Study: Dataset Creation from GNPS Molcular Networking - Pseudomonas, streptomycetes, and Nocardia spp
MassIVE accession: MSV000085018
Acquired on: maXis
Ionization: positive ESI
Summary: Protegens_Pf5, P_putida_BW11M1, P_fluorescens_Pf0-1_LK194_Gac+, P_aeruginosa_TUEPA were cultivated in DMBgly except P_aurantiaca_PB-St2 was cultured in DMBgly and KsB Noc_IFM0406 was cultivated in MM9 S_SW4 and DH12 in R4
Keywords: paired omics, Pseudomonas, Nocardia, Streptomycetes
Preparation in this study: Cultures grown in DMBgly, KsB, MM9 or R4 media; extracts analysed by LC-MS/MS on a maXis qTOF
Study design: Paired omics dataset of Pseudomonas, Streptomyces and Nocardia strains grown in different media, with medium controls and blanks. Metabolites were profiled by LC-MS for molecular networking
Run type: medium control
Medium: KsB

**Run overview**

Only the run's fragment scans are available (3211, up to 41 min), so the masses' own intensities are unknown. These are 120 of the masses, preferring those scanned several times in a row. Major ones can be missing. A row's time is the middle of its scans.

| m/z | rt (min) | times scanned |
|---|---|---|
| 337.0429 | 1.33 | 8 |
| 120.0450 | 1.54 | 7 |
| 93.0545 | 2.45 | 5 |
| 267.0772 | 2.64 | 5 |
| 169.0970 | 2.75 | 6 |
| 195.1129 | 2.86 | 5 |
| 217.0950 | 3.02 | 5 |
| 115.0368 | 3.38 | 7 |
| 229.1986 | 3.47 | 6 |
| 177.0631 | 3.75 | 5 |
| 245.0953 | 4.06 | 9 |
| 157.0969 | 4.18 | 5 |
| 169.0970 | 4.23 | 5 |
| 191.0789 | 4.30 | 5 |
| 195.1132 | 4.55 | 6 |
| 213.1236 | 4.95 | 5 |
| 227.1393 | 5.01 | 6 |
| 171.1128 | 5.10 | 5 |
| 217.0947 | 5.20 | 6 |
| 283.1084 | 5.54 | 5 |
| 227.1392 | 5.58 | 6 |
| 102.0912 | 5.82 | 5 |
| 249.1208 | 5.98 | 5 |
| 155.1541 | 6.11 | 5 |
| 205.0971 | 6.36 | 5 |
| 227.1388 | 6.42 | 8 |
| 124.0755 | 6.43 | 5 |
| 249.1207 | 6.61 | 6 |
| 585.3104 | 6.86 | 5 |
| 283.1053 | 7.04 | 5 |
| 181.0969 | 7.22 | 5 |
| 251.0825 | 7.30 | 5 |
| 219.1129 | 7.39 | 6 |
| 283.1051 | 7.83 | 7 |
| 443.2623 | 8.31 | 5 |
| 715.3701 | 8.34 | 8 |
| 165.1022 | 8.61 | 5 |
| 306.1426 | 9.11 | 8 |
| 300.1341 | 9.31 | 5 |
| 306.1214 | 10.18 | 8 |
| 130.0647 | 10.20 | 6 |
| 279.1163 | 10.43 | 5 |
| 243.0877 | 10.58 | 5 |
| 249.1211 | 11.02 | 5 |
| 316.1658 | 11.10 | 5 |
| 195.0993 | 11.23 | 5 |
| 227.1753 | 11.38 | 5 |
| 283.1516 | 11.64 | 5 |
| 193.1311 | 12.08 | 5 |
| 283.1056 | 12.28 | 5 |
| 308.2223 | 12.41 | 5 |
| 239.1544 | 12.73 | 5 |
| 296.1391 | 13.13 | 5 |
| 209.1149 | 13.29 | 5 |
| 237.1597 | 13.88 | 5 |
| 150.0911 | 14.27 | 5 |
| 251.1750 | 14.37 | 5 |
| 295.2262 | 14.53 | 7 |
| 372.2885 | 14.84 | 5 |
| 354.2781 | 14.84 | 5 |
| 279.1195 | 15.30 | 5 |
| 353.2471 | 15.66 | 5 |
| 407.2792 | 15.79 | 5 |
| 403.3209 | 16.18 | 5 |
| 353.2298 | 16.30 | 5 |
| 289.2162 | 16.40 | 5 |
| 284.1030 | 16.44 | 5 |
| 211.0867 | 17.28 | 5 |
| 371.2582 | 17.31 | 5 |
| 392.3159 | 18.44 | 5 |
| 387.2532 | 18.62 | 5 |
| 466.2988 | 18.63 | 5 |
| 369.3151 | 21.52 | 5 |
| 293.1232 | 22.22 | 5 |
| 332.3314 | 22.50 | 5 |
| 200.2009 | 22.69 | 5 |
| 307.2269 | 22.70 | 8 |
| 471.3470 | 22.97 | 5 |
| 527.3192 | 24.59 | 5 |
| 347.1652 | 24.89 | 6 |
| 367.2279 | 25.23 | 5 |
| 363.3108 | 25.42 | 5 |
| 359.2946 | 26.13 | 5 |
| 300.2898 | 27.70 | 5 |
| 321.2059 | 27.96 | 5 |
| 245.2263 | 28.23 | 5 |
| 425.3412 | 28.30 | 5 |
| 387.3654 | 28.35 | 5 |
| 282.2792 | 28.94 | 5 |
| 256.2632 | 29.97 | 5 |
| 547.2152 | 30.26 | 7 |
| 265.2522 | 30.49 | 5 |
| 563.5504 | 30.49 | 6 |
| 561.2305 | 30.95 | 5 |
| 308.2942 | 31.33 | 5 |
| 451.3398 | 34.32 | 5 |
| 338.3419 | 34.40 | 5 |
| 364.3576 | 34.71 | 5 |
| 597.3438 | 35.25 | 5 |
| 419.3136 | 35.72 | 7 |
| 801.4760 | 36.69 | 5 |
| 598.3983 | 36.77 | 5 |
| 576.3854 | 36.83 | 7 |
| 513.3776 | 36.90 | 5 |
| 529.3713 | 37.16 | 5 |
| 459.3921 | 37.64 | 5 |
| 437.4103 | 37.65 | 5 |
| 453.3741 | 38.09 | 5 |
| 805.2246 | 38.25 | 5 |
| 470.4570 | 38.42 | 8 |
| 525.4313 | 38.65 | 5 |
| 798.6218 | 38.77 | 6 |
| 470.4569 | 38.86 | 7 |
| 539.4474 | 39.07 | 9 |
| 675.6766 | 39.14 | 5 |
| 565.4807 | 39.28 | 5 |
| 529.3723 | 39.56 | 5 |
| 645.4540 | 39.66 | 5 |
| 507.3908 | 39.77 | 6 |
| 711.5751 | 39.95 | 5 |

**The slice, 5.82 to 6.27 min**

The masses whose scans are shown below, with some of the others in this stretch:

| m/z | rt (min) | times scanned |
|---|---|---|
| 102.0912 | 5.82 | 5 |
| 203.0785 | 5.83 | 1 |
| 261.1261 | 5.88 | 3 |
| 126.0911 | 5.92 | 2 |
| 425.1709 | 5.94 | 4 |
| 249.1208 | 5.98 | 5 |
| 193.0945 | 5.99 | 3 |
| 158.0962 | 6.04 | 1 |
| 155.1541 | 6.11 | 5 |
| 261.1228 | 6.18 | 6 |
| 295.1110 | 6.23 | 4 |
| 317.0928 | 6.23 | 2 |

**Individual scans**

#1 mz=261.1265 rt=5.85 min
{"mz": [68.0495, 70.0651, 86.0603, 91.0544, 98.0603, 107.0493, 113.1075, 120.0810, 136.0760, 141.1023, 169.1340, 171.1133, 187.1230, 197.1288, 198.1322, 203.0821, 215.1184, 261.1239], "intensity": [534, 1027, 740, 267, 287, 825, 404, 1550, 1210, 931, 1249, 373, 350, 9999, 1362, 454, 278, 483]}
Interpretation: Ion formula probably C11H21N2O3S+. This spectrum alone may not be enough to confirm it. (p = 0.63).
Peak formulas, by exact mass: 68.0495: C4H6N+ | 70.0651: C4H8N+ | 86.0603: C4H8NO+ | 107.0493: C7H7O+ | 113.1075: C6H13N2+ | 120.0810: C8H10N+ | 136.0760: C8H10NO+ | 141.1023: C7H13N2O+ | 169.1340: C9H17N2O+ (C2H4O2S lost) | 197.1288: C10H17N2O2+ (CH4OS lost)

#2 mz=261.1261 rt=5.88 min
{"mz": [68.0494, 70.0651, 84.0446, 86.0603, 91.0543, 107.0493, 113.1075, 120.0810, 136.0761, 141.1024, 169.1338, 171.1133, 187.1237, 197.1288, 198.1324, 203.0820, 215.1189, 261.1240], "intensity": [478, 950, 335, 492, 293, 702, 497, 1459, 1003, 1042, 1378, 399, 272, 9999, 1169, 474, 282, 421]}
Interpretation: Ion C14H17N2O3+, likely [M+H]+ of C14H16N2O3; structure open.

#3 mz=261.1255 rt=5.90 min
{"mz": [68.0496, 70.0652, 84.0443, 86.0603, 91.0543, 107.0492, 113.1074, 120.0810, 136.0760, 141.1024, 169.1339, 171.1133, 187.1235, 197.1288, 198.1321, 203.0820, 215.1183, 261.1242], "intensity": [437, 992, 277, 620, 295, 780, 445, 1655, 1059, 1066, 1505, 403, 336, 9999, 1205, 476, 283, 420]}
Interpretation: Ion C14H17N2O3+, likely [M+H]+ of C14H16N2O3; structure open.

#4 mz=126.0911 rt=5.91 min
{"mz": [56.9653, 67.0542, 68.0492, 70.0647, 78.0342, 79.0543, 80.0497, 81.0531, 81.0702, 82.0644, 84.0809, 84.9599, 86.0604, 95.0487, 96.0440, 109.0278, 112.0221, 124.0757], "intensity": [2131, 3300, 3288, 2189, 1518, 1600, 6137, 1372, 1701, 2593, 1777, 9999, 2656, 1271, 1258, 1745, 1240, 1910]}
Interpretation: Ion C7H12NO+, likely [M+H]+ of C7H11NO; structure open. (p = 0.74).
Peak formulas, by exact mass: 67.0542: C5H7+ (C2H5NO lost) | 68.0492: C4H6N+ (C3H6O lost) | 70.0647: C4H8N+ (C3H4O lost) | 78.0342: C5H4N+ | 79.0543: C6H7+ (CH5NO lost) | 80.0497: C5H6N+ (C2H6O lost) | 81.0702: C6H9+ (CH3NO lost) | 82.0644: C5H8N+ (C2H4O lost) | 84.0809: C5H10N+ (C2H2O lost) | 86.0604: C4H8NO+ (C3H4 lost) | 95.0487: C6H7O+ (CH5N lost) | 96.0440: C5H6NO+ (C2H6 lost)

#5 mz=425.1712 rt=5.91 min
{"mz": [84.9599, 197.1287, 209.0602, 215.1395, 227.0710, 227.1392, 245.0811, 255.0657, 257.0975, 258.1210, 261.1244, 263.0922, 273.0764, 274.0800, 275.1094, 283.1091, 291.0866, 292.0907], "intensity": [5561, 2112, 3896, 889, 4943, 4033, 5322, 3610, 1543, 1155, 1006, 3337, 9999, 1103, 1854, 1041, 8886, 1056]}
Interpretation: Formula: undetermined. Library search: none.

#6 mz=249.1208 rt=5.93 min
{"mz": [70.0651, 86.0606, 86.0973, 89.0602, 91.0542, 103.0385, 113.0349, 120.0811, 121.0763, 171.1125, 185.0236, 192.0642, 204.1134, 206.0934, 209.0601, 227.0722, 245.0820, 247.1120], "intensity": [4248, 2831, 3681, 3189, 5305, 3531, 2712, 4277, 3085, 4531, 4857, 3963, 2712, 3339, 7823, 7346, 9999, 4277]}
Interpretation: Ion formula probably C11H18N2NaO3+. Another ion of the same compound would help confirm this. (p = 0.80).
Peak formulas, by exact mass: 70.0651: C4H8N+ | 86.0606: C4H8NO+ | 86.0973: C5H12N+ | 91.0542: C7H7+ | 103.0385: C4H7O3+ | 113.0349: C4H5N2O2+ | 120.0811: C8H10N+ | 121.0763: C7H9N2+ | 171.1125: C8H15N2O2+ (C3H3NaO lost) | 192.0642: C8H11NNaO3+ (C3H7N lost)

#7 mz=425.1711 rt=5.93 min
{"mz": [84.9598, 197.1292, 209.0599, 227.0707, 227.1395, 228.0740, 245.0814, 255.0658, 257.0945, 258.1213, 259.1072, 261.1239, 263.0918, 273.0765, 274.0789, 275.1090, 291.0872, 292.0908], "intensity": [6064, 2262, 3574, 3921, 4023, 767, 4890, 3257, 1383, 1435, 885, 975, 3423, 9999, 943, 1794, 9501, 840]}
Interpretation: Formula: undetermined. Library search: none.

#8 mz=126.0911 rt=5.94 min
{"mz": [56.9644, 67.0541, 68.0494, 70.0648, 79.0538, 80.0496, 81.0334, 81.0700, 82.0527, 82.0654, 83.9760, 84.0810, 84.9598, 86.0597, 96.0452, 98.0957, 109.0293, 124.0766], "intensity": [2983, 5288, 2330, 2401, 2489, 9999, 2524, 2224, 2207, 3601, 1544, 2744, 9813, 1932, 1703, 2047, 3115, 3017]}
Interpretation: Ion C7H12NO+, likely [M+H]+ of C7H11NO; structure open. (p = 0.74).
Peak formulas, by exact mass: 67.0541: C5H7+ (C2H5NO lost) | 68.0494: C4H6N+ (C3H6O lost) | 70.0648: C4H8N+ (C3H4O lost) | 79.0538: C6H7+ (CH5NO lost) | 80.0496: C5H6N+ (C2H6O lost) | 81.0334: C5H5O+ (C2H7N lost) | 81.0700: C6H9+ (CH3NO lost) | 82.0654: C5H8N+ (C2H4O lost) | 84.0810: C5H10N+ (C2H2O lost) | 86.0597: C4H8NO+ (C3H4 lost) | 96.0452: C5H6NO+ (C2H6 lost) | 98.0957: C6H12N+ (CO lost)

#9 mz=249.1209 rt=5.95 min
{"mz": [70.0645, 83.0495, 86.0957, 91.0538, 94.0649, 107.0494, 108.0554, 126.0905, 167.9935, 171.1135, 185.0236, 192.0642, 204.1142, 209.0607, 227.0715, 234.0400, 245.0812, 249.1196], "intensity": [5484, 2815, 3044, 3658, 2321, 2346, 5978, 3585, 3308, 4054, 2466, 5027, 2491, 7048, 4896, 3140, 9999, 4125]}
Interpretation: Composition C11H18N2NaO3+; not identified further. (p = 0.95). Class: Carboxylic acids and derivatives. Another ion of the same compound would help confirm this.
Peak formulas, by exact mass: 70.0645: C4H8N+ | 83.0495: C5H7O+ | 86.0957: C5H12N+ | 91.0538: C7H7+ | 94.0649: C6H8N+ | 107.0494: C7H7O+ | 171.1135: C8H15N2O2+ (C3H3NaO lost) | 192.0642: C8H11NNaO3+ (C3H7N lost) | 249.1196: C11H18N2NaO3+ precursor

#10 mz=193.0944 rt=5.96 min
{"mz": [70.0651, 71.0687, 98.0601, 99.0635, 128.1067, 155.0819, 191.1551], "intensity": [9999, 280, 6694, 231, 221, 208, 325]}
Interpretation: Ion C10H13N2O2+, likely [M+H]+ of C10H12N2O2; structure open. (p = 0.89).
Peak formulas, by exact mass: 70.0651: C4H8N+ | 98.0601: C5H8NO+ (C5H5NO lost)

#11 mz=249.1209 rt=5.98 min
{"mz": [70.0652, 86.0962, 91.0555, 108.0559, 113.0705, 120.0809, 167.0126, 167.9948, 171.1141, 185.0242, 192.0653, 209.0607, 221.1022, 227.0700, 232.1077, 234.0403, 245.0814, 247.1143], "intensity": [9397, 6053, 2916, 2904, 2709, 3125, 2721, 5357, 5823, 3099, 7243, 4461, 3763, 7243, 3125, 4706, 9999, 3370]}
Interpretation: Composition C11H18N2NaO3+; not identified further. Another ion of the same compound would help confirm this.

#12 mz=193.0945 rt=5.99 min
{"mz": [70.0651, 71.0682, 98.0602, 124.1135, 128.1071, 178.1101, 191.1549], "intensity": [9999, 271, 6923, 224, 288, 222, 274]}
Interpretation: Ion C10H13N2O2+, likely [M+H]+ of C10H12N2O2; structure open. (p = 0.89).
Peak formulas, by exact mass: 70.0651: C4H8N+ | 98.0602: C5H8NO+ (C5H5NO lost)

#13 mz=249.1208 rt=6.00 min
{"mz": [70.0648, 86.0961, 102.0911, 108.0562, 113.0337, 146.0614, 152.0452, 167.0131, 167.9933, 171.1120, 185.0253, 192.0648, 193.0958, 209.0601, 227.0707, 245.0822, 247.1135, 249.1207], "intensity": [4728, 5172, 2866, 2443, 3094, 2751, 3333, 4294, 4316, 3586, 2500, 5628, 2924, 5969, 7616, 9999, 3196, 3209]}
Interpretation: Composition C11H18N2NaO3+; not identified further. Another ion of the same compound would help confirm this.

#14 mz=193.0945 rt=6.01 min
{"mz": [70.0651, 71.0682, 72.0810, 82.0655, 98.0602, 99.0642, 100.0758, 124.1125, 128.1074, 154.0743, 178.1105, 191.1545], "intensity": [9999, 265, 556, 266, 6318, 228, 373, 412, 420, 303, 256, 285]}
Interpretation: Ion C10H13N2O2+, likely [M+H]+ of C10H12N2O2; structure open. (p = 0.89).
Peak formulas, by exact mass: 70.0651: C4H8N+ | 72.0810: C4H10N+ | 98.0602: C5H8NO+ (C5H5NO lost)

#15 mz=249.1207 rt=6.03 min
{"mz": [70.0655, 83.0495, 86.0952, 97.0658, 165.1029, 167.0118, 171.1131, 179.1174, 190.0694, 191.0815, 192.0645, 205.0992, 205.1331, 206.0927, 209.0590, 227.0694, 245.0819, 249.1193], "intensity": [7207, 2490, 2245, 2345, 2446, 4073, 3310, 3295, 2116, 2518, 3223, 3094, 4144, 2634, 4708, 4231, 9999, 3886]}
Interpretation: Composition C11H18N2NaO3+; not identified further. Another ion of the same compound would help confirm this.

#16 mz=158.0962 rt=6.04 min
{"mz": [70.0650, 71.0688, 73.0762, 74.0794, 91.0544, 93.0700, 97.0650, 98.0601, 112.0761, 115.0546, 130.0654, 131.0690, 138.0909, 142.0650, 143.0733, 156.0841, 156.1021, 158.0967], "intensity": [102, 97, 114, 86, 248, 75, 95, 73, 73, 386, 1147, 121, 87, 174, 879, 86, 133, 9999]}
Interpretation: Ion C11H12N+, likely [M+H]+ of C11H11N; structure open. (p = 0.90).
Peak formulas, by exact mass: 70.0650: C4H8N+ (C7H4 lost) | 91.0544: C7H7+ (C4H5N lost) | 93.0700: C7H9+ (C4H3N lost) | 115.0546: C9H7+ (C2H5N lost) | 130.0654: C9H8N+ (C2H4 lost) | 142.0650: C10H8N+ (CH4 lost) | 143.0733: C10H9N+• | 158.0967: C11H12N+ precursor
Candidates for C11H11N [M+H]+, with the chance of each: 2,6-Dimethylquinoline, Cc1ccc2nc(C)ccc2c1: 0.07 | 3-prop-1-en-2-yl-1H-indole, C=C(C)c1c[nH]c2ccccc12: 0.04 | something else: 0.89

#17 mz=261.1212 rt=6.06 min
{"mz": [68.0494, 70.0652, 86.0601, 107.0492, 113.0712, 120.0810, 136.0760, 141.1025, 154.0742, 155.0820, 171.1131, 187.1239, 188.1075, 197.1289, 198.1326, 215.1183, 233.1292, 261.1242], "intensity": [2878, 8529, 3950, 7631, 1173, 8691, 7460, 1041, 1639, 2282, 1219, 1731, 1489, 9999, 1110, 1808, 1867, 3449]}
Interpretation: Low-mass fragments fit 171.1131 C8H15N2O2+, 155.0820 C7H11N2O2+, 141.1025 C7H13N2O+, 136.0760 C8H10NO+, 120.0810 C8H10N+, 113.0712 C5H9N2O+, 107.0492 C7H7O+, 86.0601 C4H8NO+, 70.0652 C4H8N+, 68.0494 C4H6N+. Formula: undetermined. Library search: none.

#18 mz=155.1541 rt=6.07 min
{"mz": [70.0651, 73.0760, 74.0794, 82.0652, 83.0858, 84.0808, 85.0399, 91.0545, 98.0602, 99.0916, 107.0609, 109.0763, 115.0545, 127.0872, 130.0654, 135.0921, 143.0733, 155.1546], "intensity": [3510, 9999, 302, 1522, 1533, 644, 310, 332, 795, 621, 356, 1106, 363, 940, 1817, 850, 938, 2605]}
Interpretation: Ion C9H19N2+, likely [M+H]+ of C9H18N2; structure open. (p = 0.83). Class: Organonitrogen compounds.
Peak formulas, by exact mass: 70.0651: C4H8N+ (C5H11N lost) | 73.0760: C3H9N2+ (C6H10 lost) | 82.0652: C5H8N+ (C4H11N lost) | 83.0858: C6H11+ (C3H8N2 lost) | 84.0808: C5H10N+ (C4H9N lost) | 99.0916: C5H11N2+ (C4H8 lost) | 155.1546: C9H19N2+ precursor

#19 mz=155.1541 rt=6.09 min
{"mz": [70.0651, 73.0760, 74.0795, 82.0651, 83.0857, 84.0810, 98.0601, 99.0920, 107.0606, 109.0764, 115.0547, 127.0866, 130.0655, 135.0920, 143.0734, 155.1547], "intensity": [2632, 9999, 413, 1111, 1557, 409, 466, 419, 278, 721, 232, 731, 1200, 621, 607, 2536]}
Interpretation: Ion C9H19N2+, likely [M+H]+ of C9H18N2; structure open. (p = 0.85). Class: Organonitrogen compounds.
Peak formulas, by exact mass: 70.0651: C4H8N+ (C5H11N lost) | 73.0760: C3H9N2+ (C6H10 lost) | 82.0651: C5H8N+ (C4H11N lost) | 83.0857: C6H11+ (C3H8N2 lost) | 84.0810: C5H10N+ (C4H9N lost) | 99.0920: C5H11N2+ (C4H8 lost) | 155.1547: C9H19N2+ precursor

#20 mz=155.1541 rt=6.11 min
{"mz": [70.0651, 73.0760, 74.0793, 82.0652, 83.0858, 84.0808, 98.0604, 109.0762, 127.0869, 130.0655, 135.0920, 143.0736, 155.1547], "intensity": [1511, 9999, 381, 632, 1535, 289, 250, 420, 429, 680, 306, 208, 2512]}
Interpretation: Ion C9H19N2+, likely [M+H]+ of C9H18N2; structure open. (p = 0.86). Class: Organonitrogen compounds.
Peak formulas, by exact mass: 70.0651: C4H8N+ (C5H11N lost) | 73.0760: C3H9N2+ (C6H10 lost) | 82.0652: C5H8N+ (C4H11N lost) | 83.0858: C6H11+ (C3H8N2 lost) | 155.1547: C9H19N2+ precursor

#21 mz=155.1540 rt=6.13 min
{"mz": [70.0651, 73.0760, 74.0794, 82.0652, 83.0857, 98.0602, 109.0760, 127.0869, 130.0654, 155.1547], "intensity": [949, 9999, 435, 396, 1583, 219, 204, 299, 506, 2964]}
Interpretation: Ion C9H19N2+, likely [M+H]+ of C9H18N2; structure open. (p = 0.86). Class: Organonitrogen compounds.
Peak formulas, by exact mass: 70.0651: C4H8N+ (C5H11N lost) | 73.0760: C3H9N2+ (C6H10 lost) | 83.0857: C6H11+ (C3H8N2 lost) | 155.1547: C9H19N2+ precursor

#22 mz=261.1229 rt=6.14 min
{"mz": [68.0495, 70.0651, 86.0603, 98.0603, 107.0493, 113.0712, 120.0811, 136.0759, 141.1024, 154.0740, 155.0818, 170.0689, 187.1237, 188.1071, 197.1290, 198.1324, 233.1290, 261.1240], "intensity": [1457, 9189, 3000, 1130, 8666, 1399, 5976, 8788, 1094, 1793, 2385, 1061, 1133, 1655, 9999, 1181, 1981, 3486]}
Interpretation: Tentative: cyclo(tyrosyl-prolyl) (C14H16N2O3, [M+H]+), O=C1C(Cc2ccc(O)cc2)N=C(O)C2CCCN12, or a close isomer. Belongs to Carboxylic acids and derivatives.
Peak formulas, by exact mass: 70.0651: C4H8N+ | 86.0603: C4H8NO+ | 98.0603: C5H8NO+ | 107.0493: C7H7O+ | 120.0811: C8H10N+ | 136.0759: C8H10NO+ | 141.1024: C7H13N2O+ | 154.0740: C7H10N2O2+• | 155.0818: C7H11N2O2+ | 261.1240: C14H17N2O3+ precursor

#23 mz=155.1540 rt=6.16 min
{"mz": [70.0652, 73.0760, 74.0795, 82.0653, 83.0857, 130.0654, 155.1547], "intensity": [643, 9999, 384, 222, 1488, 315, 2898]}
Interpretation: Ion C9H19N2+, likely [M+H]+ of C9H18N2; structure open. (p = 0.86). Class: Organonitrogen compounds.
Peak formulas, by exact mass: 70.0652: C4H8N+ (C5H11N lost) | 73.0760: C3H9N2+ (C6H10 lost) | 83.0857: C6H11+ (C3H8N2 lost) | 155.1547: C9H19N2+ precursor

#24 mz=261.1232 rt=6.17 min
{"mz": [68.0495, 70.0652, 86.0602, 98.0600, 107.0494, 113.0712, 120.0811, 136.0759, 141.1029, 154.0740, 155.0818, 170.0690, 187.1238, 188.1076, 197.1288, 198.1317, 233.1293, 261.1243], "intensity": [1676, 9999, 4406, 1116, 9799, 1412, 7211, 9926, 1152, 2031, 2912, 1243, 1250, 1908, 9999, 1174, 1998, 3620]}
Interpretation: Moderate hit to cyclo(tyrosyl-prolyl), O=C1C(Cc2ccc(O)cc2)N=C(O)C2CCCN12; C14H16N2O3 as [M+H]+. The formula is firmer than the structure. (Carboxylic acids and derivatives).
Peak formulas, by exact mass: 70.0652: C4H8N+ | 86.0602: C4H8NO+ | 98.0600: C5H8NO+ | 107.0494: C7H7O+ | 120.0811: C8H10N+ | 136.0759: C8H10NO+ | 141.1029: C7H13N2O+ | 154.0740: C7H10N2O2+• | 155.0818: C7H11N2O2+ | 261.1243: C14H17N2O3+ precursor

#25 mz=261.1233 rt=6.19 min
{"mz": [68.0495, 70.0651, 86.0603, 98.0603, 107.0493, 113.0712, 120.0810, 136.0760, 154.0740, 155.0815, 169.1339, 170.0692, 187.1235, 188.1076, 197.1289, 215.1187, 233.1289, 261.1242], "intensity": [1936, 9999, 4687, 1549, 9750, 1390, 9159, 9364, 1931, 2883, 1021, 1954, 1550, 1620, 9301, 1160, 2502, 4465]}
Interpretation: Level 3: C14H16N2O3 | [M+H]+ | cyclo(tyrosyl-prolyl) or isomer | O=C1C(Cc2ccc(O)cc2)N=C(O)C2CCCN12. Compound class: Carboxylic acids and derivatives.
Peak formulas, by exact mass: 70.0651: C4H8N+ | 86.0603: C4H8NO+ | 98.0603: C5H8NO+ | 107.0493: C7H7O+ | 120.0810: C8H10N+ | 136.0760: C8H10NO+ | 154.0740: C7H10N2O2+• | 155.0815: C7H11N2O2+ | 261.1242: C14H17N2O3+ precursor

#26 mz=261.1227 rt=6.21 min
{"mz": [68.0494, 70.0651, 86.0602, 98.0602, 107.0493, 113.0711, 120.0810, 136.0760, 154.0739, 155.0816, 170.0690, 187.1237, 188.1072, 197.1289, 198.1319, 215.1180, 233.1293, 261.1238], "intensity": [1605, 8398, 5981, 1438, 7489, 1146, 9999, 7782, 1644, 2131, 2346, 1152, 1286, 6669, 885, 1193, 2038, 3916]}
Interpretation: Composition C14H17N2O3+; not identified further. (p = 1.00). Class: Carboxylic acids and derivatives.
Peak formulas, by exact mass: 68.0494: C4H6N+ | 70.0651: C4H8N+ | 86.0602: C4H8NO+ | 98.0602: C5H8NO+ | 107.0493: C7H7O+ | 113.0711: C5H9N2O+ | 120.0810: C8H10N+ | 136.0760: C8H10NO+ | 154.0739: C7H10N2O2+• | 155.0816: C7H11N2O2+ | 170.0690: C7H10N2O3+• | 187.1237: C12H15N2+ (C2H2O3 lost) | 188.1072: C12H14NO+ (C2H3NO2 lost) | 215.1180: C13H15N2O+ (CH2O2 lost) | 233.1293: C13H17N2O2+ (CO lost) | 261.1238: C14H17N2O3+ precursor

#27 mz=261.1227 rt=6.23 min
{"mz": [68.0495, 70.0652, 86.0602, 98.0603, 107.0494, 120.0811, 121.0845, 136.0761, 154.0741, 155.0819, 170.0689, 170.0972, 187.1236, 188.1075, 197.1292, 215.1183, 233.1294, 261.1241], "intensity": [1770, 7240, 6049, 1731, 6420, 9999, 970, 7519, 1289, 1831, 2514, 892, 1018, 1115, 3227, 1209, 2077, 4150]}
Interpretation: Composition C14H17N2O3+; not identified further. (p = 1.00). Class: Carboxylic acids and derivatives.
Peak formulas, by exact mass: 68.0495: C4H6N+ | 70.0652: C4H8N+ | 86.0602: C4H8NO+ | 98.0603: C5H8NO+ | 107.0494: C7H7O+ | 120.0811: C8H10N+ | 136.0761: C8H10NO+ | 154.0741: C7H10N2O2+• | 155.0819: C7H11N2O2+ | 170.0689: C7H10N2O3+• | 170.0972: C12H12N+ (C2H5NO3 lost) | 187.1236: C12H15N2+ (C2H2O3 lost) | 188.1075: C12H14NO+ (C2H3NO2 lost) | 215.1183: C13H15N2O+ (CH2O2 lost) | 233.1294: C13H17N2O2+ (CO lost) | 261.1241: C14H17N2O3+ precursor

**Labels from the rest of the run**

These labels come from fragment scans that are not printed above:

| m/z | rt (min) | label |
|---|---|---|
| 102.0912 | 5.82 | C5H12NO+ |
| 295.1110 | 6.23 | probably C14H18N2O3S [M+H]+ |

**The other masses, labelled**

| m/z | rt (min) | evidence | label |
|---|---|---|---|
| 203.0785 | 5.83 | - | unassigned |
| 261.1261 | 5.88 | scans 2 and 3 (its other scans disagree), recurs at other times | probably C14H16N2O3 [M+H]+ (perhaps background, or a peak's tail) |
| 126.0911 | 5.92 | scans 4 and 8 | probably C7H11NO [M+H]+ |
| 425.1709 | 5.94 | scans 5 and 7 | unassigned |
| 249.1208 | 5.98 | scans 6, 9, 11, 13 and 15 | tentatively C11H18N2NaO3+ |
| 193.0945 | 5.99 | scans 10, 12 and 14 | probably C10H12N2O2 [M+H]+ |
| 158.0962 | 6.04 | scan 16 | probably C11H11N [M+H]+ |
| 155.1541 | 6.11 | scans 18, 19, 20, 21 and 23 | probably C9H18N2 [M+H]+ |
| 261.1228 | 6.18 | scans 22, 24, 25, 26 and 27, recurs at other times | tentatively cyclo(tyrosyl-prolyl) or an isomer, C14H16N2O3 [M+H]+ (perhaps background, or a peak's tail) |
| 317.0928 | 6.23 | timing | probably [M+Na]+ of the molecule that gives 295.1110 (C14H18N2O3S) |

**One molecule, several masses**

- At 6.23 min, 2 masses probably come from one molecule, C14H18N2O3S: 295.1110 [M+H]+ and 317.0928 [M+Na]+.